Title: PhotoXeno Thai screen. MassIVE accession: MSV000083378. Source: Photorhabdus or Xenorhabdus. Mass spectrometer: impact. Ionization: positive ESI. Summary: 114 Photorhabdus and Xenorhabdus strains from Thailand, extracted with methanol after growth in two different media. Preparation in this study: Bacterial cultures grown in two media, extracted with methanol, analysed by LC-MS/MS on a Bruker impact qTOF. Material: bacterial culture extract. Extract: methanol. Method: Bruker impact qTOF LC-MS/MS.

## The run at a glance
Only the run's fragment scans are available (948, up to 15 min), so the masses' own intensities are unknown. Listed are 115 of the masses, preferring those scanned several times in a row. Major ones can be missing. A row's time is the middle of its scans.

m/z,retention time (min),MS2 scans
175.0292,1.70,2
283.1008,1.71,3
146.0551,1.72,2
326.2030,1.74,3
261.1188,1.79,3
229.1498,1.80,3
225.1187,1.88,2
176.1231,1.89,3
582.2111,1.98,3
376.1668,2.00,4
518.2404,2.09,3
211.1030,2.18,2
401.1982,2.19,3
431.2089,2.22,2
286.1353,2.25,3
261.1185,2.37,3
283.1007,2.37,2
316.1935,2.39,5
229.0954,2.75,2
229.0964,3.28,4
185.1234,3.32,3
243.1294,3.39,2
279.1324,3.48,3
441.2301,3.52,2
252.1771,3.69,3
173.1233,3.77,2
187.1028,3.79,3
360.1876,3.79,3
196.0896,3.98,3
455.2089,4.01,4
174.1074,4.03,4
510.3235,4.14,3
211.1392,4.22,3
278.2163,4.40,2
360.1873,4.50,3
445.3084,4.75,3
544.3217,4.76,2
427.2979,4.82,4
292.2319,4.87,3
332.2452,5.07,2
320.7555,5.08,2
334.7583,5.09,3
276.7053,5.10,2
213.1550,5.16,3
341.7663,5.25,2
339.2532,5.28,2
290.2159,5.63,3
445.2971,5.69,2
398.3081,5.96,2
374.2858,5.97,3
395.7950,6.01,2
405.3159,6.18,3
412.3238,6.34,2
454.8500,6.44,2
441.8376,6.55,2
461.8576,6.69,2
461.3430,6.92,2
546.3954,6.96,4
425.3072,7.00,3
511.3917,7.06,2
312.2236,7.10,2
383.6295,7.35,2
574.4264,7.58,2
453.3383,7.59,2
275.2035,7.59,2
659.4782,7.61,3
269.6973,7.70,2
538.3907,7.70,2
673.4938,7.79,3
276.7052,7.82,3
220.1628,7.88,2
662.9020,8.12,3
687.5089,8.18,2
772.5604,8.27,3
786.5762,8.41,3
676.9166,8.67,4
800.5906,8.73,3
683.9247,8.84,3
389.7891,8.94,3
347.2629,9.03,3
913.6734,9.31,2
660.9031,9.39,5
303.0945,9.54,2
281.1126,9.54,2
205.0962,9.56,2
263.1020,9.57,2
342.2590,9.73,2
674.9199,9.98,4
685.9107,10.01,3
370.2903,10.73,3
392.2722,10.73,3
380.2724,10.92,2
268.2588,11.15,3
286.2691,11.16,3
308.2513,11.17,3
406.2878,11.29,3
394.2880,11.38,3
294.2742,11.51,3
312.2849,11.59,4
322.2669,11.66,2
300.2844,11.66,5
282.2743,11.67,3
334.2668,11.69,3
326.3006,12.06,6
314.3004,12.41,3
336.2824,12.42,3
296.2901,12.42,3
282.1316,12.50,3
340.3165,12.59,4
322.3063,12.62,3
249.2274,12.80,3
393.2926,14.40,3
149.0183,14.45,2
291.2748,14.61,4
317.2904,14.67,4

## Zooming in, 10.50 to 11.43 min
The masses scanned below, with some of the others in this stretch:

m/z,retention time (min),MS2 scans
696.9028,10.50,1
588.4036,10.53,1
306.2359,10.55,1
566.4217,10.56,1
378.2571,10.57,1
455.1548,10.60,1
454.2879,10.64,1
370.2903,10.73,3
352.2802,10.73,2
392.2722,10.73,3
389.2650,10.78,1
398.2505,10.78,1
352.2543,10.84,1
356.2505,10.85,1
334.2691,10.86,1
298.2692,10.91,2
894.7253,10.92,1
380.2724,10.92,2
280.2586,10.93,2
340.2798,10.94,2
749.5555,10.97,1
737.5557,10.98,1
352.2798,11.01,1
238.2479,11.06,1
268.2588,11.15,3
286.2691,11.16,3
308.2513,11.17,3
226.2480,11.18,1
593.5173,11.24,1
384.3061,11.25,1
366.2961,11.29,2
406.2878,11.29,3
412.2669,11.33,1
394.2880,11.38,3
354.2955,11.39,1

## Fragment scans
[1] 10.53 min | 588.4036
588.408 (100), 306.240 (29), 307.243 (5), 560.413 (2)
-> Tentatively Viscumamide, CCC(C)C1NC(=O)C(CC(C)C)NC(=O)C(C(C)CC)NC(=O)C(CC(C)C)NC(=O)C(CC(C)C)NC1=O or a related isomer (C30H55N5O5, [M+Na]+). (p = 0.51). Class: Carboxylic acids and derivatives. Another ion of the same compound would help confirm this.
Assigned peaks:
  560.413: C29H55N5NaO4+
  588.408: C30H55N5NaO5+ precursor

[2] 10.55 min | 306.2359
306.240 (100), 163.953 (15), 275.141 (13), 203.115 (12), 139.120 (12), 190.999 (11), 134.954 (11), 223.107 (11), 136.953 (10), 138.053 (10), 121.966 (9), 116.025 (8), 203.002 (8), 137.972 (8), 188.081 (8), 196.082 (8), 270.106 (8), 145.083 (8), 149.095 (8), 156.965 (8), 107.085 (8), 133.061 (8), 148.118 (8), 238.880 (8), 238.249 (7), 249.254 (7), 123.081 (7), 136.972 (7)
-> Tentative composition C17H33NNaO2+. Another ion of the same compound would help confirm this.

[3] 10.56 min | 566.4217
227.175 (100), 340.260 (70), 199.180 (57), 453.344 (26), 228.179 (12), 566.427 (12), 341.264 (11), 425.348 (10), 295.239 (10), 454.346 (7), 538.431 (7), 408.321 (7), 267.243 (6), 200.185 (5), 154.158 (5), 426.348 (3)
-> Appears at about the same time as scan 1, and together they fit one molecule, C30H55N5O5, as [M+Na]+ there and [M+H]+ here. The ion is then C30H56N5O5+.
Assigned peaks:
  154.158: C10H20N+
  199.180: C11H23N2O+
  227.175: C12H23N2O2+
  267.243: C16H31N2O+
  340.260: C18H34N3O3+
  538.431: C29H56N5O4+
  566.427: C30H56N5O5+ precursor
Ranked candidates for C30H55N5O5 [M+H]+:
  CC(C)CC1NC(=O)C(CC(C)C)NC(=O)C(CC(C)C)NC(=O)C(CC(C)C)NC(=O)C(CC(C)C)NC1=O: 0.19
  Viscumamide, CCC(C)C1NC(=O)C(CC(C)C)NC(=O)C(C(C)CC)NC(=O)C(CC(C)C)NC(=O)C(CC(C)C)NC1=O: 0.13
  Clavatustide C, CCC(C)C1NC(=O)C(CC(C)C)NC(=O)C(CC(C)C)NC(=O)C(CC(C)C)NC(=O)C(C(C)CC)NC1=O: 0.07
  Cyclo-(L-Ile-Leu-Leu-Leu-Leu), CCC(C)C1NC(=O)C(CC(C)C)NC(=O)C(CC(C)C)NC(=O)C(CC(C)C)NC(=O)C(CC(C)C)NC1=O: 0.07
  none of these: 0.54

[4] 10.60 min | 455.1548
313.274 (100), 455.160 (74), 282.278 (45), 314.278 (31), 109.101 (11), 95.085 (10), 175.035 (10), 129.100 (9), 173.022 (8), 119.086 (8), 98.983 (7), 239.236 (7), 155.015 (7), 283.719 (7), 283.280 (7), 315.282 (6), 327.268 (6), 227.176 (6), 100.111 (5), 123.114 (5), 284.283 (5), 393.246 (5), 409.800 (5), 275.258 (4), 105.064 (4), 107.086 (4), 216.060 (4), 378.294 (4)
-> By mass alone: 109.101 C8H13+, 100.111 C6H14N+.

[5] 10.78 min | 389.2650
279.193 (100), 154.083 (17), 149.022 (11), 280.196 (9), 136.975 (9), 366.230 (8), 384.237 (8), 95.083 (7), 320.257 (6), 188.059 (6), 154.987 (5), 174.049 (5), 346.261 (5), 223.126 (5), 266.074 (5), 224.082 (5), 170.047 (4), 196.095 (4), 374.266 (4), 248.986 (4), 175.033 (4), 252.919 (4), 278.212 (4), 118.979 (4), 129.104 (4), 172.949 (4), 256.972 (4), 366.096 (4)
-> Tentative composition C24H37O4+. Another ion of the same compound would help confirm this. (p = 0.58).
Assigned peaks:
  95.083: C7H11+
  149.022: C8H5O3+
  279.193: C17H27O3+

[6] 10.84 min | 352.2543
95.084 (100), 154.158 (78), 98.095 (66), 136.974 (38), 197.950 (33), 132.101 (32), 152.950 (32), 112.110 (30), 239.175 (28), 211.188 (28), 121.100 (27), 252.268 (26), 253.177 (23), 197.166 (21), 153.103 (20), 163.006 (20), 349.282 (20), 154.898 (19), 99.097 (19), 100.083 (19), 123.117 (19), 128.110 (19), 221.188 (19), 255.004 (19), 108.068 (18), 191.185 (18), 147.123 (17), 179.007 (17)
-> By mass alone: 154.158 C10H20N+, 147.123 C5H15N4O+, 123.117 C9H15+, 112.110 C7H14N+, 98.095 C6H12N+.

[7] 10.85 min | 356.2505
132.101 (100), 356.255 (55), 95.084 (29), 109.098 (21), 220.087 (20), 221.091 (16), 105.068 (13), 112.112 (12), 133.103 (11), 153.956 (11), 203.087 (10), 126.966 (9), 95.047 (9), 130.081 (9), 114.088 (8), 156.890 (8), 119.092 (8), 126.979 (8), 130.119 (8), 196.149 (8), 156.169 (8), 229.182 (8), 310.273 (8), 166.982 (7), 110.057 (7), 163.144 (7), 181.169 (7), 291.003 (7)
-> Likely formula C21H35NO2 ([M+Na]+, ion C21H35NNaO2+). (p = 0.90). Class: Benzene and substituted derivatives. Another ion of the same compound would help confirm this.
Assigned peaks:
  110.057: C4H9NNaO+
  112.112: C7H14N+
  132.101: C6H14NO2+
  356.255: C21H35NNaO2+ precursor

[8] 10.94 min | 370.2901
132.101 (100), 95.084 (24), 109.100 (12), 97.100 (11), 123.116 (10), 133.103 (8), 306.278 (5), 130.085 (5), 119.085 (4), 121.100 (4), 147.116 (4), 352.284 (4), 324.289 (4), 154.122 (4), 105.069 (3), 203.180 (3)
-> Tentative composition C21H40NO4+. (p = 0.80). Class: Carboxylic acids and derivatives.
Assigned peaks:
  95.084: C7H11+
  97.100: C7H13+
  109.100: C8H13+
  119.085: C9H11+
  121.100: C9H13+
  123.116: C9H15+
  130.085: C6H12NO2+
  132.101: C6H14NO2+
  147.116: C11H15+
  306.278: C20H36NO+
  352.284: C21H38NO3+

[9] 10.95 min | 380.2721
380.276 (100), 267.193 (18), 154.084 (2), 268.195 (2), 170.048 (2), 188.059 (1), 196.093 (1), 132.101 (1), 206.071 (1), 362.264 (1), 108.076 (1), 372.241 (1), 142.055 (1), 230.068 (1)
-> Tentatively 3-hydroxytetradecanoyl leucine, CCCCCCCCCCCC(O)CC(=O)NC(CC(C)C)C(=O)O or a related isomer (C20H39NO4, [M+Na]+). (p = 0.54).
Assigned peaks:
  108.076: C5H11NNa+
  132.101: C6H14NO2+
  362.264: C20H37NNaO3+
  380.276: C20H39NNaO4+ precursor
Ranked candidates for C20H39NO4 [M+Na]+:
  3-hydroxytetradecanoyl leucine, CCCCCCCCCCCC(O)CC(=O)NC(CC(C)C)C(=O)O: 0.32
  none of these: 0.68

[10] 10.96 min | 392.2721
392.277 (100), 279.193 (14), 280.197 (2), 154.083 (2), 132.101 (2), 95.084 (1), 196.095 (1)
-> Tentative composition C21H39NNaO4+. Another ion of the same compound would help confirm this. (p = 0.72).
Assigned peaks:
  132.101: C6H14NO2+
  154.083: C6H13NNaO2+
  392.277: C21H39NNaO4+ precursor

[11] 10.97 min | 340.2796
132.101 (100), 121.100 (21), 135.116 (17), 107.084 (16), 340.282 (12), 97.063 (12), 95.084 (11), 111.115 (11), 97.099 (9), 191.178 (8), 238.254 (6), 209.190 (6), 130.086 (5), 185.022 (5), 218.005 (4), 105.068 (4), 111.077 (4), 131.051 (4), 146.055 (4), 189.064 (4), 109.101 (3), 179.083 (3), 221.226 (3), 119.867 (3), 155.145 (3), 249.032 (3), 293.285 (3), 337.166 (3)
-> A weak lead: FA 14:1 amide of leucine, C20H37NO3, [M+H]+. (p = 0.58).
Assigned peaks:
  95.084: C7H11+
  97.063: C6H9O+
  97.099: C7H13+
  105.068: C8H9+
  107.084: C8H11+
  111.115: C8H15+
  121.100: C9H13+
  130.086: C6H12NO2+
  132.101: C6H14NO2+
  135.116: C10H15+
  191.178: C14H23+
  209.190: C14H25O+
  238.254: C16H32N+
  340.282: C20H38NO3+ precursor

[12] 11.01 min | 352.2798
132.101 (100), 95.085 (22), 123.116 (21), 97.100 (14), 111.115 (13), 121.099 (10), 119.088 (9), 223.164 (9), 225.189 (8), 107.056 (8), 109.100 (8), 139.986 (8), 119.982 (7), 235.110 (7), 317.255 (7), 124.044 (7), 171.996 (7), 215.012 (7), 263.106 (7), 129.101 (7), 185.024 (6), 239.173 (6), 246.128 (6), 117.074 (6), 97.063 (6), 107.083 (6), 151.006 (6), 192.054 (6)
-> Tentative composition C21H38NO3+. (p = 0.79).
Assigned peaks:
  95.085: C7H11+
  97.063: C6H9O+
  97.100: C7H13+
  109.100: C8H13+
  111.115: C8H15+
  121.099: C9H13+
  123.116: C9H15+
  132.101: C6H14NO2+

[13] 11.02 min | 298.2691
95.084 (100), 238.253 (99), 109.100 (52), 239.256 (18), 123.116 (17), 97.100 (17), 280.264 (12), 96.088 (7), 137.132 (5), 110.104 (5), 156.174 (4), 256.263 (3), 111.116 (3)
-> Likely formula C18H35NO2 ([M+H]+, ion C18H36NO2+). (p = 0.73).
Assigned peaks:
  95.084: C7H11+
  97.100: C7H13+
  109.100: C8H13+
  123.116: C9H15+
  137.132: C10H17+
  238.253: C16H32N+
  280.264: C18H34NO+
Ranked candidates for C18H35NO2 [M+H]+:
  CC(=O)NCCCCCCCC=CCCCCCCCO (in silico): 0.12
  C=CCCCCCCCCCCCC(O)C(C)NC(C)=O (in silico): 0.03
  none of these: 0.85

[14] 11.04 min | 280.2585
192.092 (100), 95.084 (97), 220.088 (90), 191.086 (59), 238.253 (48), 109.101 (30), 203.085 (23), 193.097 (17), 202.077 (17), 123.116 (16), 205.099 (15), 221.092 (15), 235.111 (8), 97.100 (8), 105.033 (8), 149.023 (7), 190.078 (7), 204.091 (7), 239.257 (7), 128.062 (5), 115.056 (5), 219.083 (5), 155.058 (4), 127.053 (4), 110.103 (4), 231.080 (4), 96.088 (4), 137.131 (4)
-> Tentative composition C18H34NO+. A better scan would help confirm this. Some main peaks are unassigned, so the spectrum may be mixed.

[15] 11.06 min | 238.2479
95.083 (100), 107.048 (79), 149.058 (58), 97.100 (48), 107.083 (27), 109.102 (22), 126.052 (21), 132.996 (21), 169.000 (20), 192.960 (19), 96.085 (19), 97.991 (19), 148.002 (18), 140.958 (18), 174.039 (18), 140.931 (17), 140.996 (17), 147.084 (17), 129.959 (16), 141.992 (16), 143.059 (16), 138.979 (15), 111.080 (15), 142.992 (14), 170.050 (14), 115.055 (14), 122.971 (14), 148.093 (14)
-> No annotation.

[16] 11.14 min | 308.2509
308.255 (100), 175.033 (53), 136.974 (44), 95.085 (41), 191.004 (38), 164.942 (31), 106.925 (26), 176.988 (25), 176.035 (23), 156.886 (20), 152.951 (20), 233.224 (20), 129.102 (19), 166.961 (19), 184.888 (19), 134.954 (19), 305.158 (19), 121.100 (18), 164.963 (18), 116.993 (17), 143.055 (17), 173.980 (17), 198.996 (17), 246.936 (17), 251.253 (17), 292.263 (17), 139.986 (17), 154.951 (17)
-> The ion is C17H35NNaO2+. Another ion of the same compound would help confirm this. Some main peaks are unassigned, so the spectrum may be mixed.

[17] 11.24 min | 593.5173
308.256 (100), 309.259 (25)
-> Tentative formulas, best first: C36H69N2O4+, score 0.12.

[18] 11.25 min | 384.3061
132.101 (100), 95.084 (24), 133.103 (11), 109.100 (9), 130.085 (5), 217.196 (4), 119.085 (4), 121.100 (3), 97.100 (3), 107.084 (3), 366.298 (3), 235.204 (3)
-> Tentative composition C22H42NO4+. (p = 0.89). Class: Carboxylic acids and derivatives.
Assigned peaks:
  95.084: C7H11+
  109.100: C8H13+
  130.085: C6H12NO2+
  132.101: C6H14NO2+

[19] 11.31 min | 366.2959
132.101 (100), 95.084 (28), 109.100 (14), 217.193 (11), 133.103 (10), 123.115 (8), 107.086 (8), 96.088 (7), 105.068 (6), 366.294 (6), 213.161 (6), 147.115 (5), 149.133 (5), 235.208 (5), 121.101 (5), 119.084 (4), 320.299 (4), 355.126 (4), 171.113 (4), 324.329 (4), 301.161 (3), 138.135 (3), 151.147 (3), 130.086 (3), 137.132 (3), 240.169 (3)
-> Likely formula C22H39NO3 ([M+H]+, ion C22H40NO3+). (p = 0.88). Class: Carboxylic acids and derivatives.
Assigned peaks:
  95.084: C7H11+
  105.068: C8H9+
  107.086: C8H11+
  109.100: C8H13+
  119.084: C9H11+
  121.101: C9H13+
  123.115: C9H15+
  132.101: C6H14NO2+
  147.115: C11H15+
  149.133: C11H17+
  217.193: C16H25+

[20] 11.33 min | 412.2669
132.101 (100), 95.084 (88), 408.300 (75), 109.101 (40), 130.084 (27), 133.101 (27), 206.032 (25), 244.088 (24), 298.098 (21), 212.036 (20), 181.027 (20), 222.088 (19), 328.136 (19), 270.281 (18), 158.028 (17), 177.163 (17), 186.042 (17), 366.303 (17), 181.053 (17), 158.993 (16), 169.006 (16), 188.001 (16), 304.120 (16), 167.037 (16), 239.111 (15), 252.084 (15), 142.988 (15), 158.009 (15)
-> Tentative composition C22H38NO6+.

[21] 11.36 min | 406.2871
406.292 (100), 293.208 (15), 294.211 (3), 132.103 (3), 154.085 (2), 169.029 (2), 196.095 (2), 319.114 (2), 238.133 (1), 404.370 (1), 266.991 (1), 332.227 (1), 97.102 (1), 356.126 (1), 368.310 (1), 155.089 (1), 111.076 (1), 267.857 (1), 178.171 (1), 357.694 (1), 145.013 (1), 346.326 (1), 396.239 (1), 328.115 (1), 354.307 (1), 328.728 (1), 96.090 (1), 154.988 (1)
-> Likely formula C22H41NO4 ([M+Na]+, ion C22H41NNaO4+). Another ion of the same compound would help confirm this. (p = 0.70).
Assigned peaks:
  97.102: C7H13+
  111.076: C5H12NaO+
  132.103: C6H14NO2+
  154.085: C8H12NO2+
  406.292: C22H41NNaO4+ precursor

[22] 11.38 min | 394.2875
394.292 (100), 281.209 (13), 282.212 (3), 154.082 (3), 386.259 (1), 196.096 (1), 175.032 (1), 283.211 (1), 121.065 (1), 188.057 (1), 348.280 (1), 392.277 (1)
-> Likely formula C21H41NO4 ([M+Na]+, ion C21H41NNaO4+). (p = 0.87). Class: Carboxylic acids and derivatives.
Assigned peaks:
  121.065: C8H9O+
  154.082: C6H13NNaO2+
  394.292: C21H41NNaO4+ precursor
Ranked candidates for C21H41NO4 [M+Na]+:
  CCCCCCCCCCCCC(O)CC(=O)NC(CC(C)C)C(=O)O (in silico): 0.16
  CCCCCCCCCCCCC(O)CC(=O)NC(C(=O)O)C(C)CC (in silico): 0.03
  none of these: 0.81

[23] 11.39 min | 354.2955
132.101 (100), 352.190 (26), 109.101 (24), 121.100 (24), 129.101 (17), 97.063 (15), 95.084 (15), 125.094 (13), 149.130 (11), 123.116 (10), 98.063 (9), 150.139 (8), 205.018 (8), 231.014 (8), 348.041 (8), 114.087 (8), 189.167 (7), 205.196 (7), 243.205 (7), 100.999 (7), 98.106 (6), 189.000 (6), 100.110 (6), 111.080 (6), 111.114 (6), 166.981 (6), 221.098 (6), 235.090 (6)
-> The ion is C21H40NO3+. A better scan would help confirm this. (p = 0.95).
Assigned peaks:
  95.084: C7H11+
  97.063: C6H9O+
  100.110: C6H14N+
  109.101: C8H13+
  111.080: C7H11O+
  111.114: C8H15+
  121.100: C9H13+
  123.116: C9H15+
  125.094: C8H13O+
  132.101: C6H14NO2+
  149.130: C11H17+
  205.196: C15H25+

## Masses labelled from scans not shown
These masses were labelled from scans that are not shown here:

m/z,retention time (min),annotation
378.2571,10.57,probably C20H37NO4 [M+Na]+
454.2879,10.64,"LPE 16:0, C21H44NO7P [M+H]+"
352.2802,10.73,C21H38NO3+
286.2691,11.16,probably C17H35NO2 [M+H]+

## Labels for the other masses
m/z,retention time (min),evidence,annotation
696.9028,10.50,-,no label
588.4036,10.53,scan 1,"tentatively Viscumamide or an isomer, C30H55N5O5 [M+Na]+"
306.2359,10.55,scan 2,tentatively C17H33NNaO2+
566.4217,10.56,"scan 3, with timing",probably [M+H]+ of the molecule that gives 588.4036 (tentatively Viscumamide or an isomer)
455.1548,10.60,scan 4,no label
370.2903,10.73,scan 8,tentatively C21H40NO4+
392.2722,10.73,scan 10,tentatively C21H39NNaO4+
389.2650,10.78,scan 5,tentatively C24H37O4+
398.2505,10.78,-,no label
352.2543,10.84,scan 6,no label
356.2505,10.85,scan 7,probably C21H35NO2 [M+Na]+
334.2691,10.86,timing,probably [M+H]+ of the molecule that gives 356.2505 (C21H35NO2)
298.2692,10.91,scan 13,probably C18H35NO2 [M+H]+
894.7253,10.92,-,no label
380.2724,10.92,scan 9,"tentatively 3-hydroxytetradecanoyl leucine or an isomer, C20H39NO4 [M+Na]+"
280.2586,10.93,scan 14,tentatively C18H34NO+ (the spectrum may be mixed)
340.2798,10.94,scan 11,"tentatively FA 14:1 amide of leucine, C20H37NO3 [M+H]+"
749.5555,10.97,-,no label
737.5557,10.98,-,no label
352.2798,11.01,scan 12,tentatively C21H38NO3+
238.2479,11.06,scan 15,no label
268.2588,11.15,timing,probably [M+H-H2O]+ of the molecule that gives 286.2691 (C17H35NO2)
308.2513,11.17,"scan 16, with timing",probably [M+Na]+ of the molecule that gives 286.2691 (C17H35NO2)
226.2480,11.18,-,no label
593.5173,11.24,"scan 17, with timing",probably [2M+Na]+ of the molecule that gives 286.2691 (C17H35NO2)
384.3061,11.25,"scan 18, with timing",probably [M+H]+ of the molecule that gives 406.2878 (C22H41NO4)
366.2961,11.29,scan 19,probably C22H39NO3 [M+H]+
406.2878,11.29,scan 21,probably C22H41NO4 [M+Na]+
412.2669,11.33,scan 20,tentatively C22H38NO6+
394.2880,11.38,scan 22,probably C21H41NO4 [M+Na]+
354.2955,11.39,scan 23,probably C21H40NO3+

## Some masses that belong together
- At 10.53 min, 2 masses probably come from one molecule, tentatively Viscumamide or an isomer (C30H55N5O5): 588.4036 [M+Na]+ and 566.4217 [M+H]+.
- At 10.85 min, 2 masses probably come from one molecule, C21H35NO2: 356.2505 [M+Na]+ and 334.2691 [M+H]+.
- At 11.16 min, 4 masses probably come from one molecule, C17H35NO2: 286.2691 [M+H]+, 308.2513 [M+Na]+, 268.2588 [M+H-H2O]+ and 593.5173 [2M+Na]+.
- At 11.29 min, 2 masses probably come from one molecule, C22H41NO4: 406.2878 [M+Na]+ and 384.3061 [M+H]+.